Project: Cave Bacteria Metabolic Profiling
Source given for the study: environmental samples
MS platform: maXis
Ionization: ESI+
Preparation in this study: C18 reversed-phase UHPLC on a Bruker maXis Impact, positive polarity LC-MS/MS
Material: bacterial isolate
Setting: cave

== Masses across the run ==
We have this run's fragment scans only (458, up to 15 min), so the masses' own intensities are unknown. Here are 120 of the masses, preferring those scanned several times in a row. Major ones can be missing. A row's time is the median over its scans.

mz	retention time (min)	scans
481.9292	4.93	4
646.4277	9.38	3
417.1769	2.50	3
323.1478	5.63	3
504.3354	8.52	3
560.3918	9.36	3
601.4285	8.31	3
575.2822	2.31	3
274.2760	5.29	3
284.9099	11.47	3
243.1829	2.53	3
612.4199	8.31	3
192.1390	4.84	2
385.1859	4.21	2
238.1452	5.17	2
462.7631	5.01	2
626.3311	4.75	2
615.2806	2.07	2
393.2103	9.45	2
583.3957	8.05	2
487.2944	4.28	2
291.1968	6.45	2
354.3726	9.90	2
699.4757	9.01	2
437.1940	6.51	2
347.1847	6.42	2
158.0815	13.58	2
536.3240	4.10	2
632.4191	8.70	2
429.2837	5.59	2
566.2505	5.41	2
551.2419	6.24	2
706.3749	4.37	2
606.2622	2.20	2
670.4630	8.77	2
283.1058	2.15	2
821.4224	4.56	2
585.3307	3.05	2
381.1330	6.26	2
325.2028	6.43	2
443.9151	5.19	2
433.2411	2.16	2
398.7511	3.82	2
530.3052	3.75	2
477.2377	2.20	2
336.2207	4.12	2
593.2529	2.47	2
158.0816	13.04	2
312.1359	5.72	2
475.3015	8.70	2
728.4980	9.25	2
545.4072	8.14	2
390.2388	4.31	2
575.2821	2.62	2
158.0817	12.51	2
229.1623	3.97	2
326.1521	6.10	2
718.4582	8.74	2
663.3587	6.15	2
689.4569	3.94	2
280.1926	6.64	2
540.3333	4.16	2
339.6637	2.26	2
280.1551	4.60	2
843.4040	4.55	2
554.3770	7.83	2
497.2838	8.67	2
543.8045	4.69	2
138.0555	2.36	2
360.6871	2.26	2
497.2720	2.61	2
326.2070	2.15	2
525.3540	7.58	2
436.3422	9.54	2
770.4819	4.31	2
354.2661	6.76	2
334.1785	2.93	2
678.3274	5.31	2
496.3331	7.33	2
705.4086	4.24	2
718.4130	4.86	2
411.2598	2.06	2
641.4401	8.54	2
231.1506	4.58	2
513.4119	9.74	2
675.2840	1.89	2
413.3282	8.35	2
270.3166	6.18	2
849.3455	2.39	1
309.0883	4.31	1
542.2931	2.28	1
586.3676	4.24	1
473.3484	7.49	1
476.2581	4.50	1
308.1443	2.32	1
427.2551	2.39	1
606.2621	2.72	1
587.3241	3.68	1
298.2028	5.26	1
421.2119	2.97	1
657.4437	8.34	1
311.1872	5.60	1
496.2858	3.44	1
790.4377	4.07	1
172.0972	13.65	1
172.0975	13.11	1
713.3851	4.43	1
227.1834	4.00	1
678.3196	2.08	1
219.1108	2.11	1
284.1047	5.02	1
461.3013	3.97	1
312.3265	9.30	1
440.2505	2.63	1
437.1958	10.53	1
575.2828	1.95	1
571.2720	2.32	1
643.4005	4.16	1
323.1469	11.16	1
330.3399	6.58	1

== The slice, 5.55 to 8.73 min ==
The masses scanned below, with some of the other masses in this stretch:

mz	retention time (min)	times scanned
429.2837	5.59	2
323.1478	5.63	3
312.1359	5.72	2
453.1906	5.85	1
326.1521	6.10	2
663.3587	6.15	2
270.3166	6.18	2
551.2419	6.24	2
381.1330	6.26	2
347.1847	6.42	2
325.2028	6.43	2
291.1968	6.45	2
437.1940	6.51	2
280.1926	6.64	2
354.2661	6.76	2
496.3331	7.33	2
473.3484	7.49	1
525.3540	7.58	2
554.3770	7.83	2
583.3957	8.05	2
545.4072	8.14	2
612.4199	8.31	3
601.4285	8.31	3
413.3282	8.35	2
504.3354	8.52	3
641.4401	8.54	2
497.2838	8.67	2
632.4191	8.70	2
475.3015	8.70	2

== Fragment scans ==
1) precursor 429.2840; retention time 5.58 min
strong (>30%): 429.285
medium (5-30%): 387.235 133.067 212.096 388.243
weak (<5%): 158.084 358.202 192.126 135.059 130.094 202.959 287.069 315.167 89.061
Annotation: Neutral losses: C3H6 to 387.235. By mass alone: 89.061 C4H9O2+. No confident formula. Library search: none.

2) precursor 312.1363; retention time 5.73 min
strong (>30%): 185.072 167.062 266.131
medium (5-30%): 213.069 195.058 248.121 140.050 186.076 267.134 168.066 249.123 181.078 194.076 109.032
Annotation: Tentatively CC(C)C(NC(=O)c1cc2c(cn1)[nH]c1ccccc12)C(=O)O (C17H17N3O3, [M+H]+).
Assigned peaks:
- 140.050 = C10H6N+
- 167.062 = C11H7N2+
- 181.078 = C12H9N2+
- 185.072 = C11H9N2O+
- 248.121 = C16H14N3+ (loss of CH2O2 + H2O)
- 266.131 = C16H16N3O+ (loss of CH2O2)
Structure candidates for C17H17N3O3 [M+H]+, most likely first:
- CC(C)C(NC(=O)c1cc2c(cn1)[nH]c1ccccc12)C(=O)O, p=55%
- CC(C)C(NC(=O)c1nccc2c1[nH]c1ccccc12)C(=O)O (in silico), p=5%
- something else, p=40%

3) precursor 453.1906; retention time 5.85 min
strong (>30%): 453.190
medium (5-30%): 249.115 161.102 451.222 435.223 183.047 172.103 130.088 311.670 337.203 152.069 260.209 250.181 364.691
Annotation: Tentative composition C24H30NaO7+. This ion alone may not settle the call. Some main peaks are unassigned, so the spectrum may be mixed.

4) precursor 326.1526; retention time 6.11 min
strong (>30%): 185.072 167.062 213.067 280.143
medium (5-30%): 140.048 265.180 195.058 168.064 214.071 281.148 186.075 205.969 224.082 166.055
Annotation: Tentative composition C18H20N3O3+.
Assigned peaks:
- 140.048 = C10H6N+
- 167.062 = C11H7N2+
- 185.072 = C11H9N2O+
- 213.067 = C12H9N2O2+
- 224.082 = C13H10N3O+
- 280.143 = C17H18N3O+ (loss of CH2O2)

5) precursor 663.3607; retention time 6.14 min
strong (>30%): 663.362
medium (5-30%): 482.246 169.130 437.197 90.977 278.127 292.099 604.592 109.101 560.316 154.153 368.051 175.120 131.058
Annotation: Tentative composition C30H56NaO14+. This ion alone may not settle the call.

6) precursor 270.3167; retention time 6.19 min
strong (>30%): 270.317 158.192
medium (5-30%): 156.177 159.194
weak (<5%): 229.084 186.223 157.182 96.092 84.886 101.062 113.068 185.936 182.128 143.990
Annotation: Tentative composition C18H40N+. Class: Organonitrogen compounds.
Assigned peaks:
- 158.192 = C10H24N+
- 186.223 = C12H28N+ (loss of C6H12)
- 270.317 = C18H40N+ precursor

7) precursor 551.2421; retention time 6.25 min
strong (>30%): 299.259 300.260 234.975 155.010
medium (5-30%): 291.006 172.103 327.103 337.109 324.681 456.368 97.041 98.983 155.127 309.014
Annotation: By mass alone: 97.041 C4H5N2O+. No confident formula. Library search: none.

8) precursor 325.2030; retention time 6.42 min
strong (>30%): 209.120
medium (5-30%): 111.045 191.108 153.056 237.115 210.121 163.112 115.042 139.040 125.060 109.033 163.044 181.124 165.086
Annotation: Tentative composition C18H29O5+. A better scan would help confirm this. Some main peaks are unassigned, so the spectrum may be mixed.

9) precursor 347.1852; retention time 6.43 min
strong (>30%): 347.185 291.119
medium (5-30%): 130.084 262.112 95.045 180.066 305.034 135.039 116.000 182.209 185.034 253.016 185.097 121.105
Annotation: Tentative composition C18H28NaO5+. This ion alone may not settle the call.

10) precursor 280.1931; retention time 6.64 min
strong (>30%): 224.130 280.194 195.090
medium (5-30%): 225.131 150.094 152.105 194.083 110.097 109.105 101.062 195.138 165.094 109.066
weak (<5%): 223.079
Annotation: Likely formula C16H25NO3 ([M+H]+, ion C16H26NO3+).
Assigned peaks:
- 101.062 = C5H9O2+
- 109.066 = C7H9O+
- 110.097 = C7H12N+
- 152.105 = C9H14NO+
- 194.083 = C10H12NO3+ (loss of C6H14)
- 195.138 = C12H19O2+ (loss of C4H7NO)
- 224.130 = C12H18NO3+ (loss of C4H8)
- 280.194 = C16H26NO3+ precursor

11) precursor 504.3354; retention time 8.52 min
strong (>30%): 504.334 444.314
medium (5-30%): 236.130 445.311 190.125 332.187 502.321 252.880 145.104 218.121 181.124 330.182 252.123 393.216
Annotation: Tentative composition C27H47NNaO6+. A better scan would help confirm this.
Assigned peaks:
- 181.124 = C11H17O2+
- 190.125 = C12H16NO+
- 236.130 = C13H18NO3+
- 332.187 = C17H27NNaO4+
- 504.334 = C27H47NNaO6+ precursor

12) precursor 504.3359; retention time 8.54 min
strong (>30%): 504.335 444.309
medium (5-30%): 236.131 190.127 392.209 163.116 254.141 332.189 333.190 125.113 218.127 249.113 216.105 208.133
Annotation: Tentative composition C27H47NNaO6+. A better scan would help confirm this.
Assigned peaks:
- 249.113 = C14H17O4+
- 254.141 = C13H20NO4+
- 392.209 = C19H31NNaO6+
- 444.309 = C25H43NNaO4+ (loss of C2H4O2)
- 504.335 = C27H47NNaO6+ precursor

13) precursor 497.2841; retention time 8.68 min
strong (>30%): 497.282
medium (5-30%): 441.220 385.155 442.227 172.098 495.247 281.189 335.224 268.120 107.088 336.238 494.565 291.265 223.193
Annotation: Tentative composition C28H43NaO4P+. This ion alone may not settle the call.

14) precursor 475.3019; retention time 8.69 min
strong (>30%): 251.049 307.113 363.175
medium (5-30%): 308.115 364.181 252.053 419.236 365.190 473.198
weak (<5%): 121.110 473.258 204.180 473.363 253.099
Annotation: Tentative composition C28H44O4P+. A better scan would help confirm this.
Assigned peaks:
- 307.113 = C16H20O4P+
- 363.175 = C20H28O4P+
- 365.190 = C20H30O4P+
- 419.236 = C24H36O4P+ (loss of C4H8)
Structure candidates for C28H43O4P [M+H]+, most likely first:
- bis(2,4-ditert-butylphenyl) hydrogen phosphate, CC(C)(C)c1ccc(OP(=O)(O)Oc2ccc(C(C)(C)C)cc2C(C)(C)C)c(C(C)(C)C)c1, p=42%
- something else, p=58%

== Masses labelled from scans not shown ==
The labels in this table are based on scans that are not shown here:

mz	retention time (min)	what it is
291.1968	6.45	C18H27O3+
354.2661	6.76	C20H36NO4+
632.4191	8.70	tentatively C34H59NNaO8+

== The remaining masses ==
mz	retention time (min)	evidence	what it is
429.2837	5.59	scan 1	no label
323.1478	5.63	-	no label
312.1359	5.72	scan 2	tentatively CC(C)C(NC(=O)c1cc2c(cn1)[nH]c1ccccc12)C(=O)O, C17H17N3O3 [M+H]+
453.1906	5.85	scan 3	tentatively C24H30NaO7+ (the spectrum may be mixed)
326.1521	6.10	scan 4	tentatively C18H20N3O3+
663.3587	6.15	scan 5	tentatively C30H56NaO14+
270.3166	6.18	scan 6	tentatively C18H40N+
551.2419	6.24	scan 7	no label
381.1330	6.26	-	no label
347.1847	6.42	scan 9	tentatively C18H28NaO5+
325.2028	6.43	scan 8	tentatively C18H29O5+ (the spectrum may be mixed)
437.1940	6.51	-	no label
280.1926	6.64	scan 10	probably C16H25NO3 [M+H]+
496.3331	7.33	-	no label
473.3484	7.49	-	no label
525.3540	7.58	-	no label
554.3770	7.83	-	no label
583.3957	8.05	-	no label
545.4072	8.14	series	probably a PEG-type polymer or detergent, in a series with steps of C2H4O
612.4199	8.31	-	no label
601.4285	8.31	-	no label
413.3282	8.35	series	probably a PEG-type polymer or detergent, in a series with steps of C2H4O
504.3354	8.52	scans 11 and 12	tentatively C27H47NNaO6+
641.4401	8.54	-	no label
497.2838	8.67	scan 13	tentatively C28H43NaO4P+
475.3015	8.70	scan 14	tentatively C28H44O4P+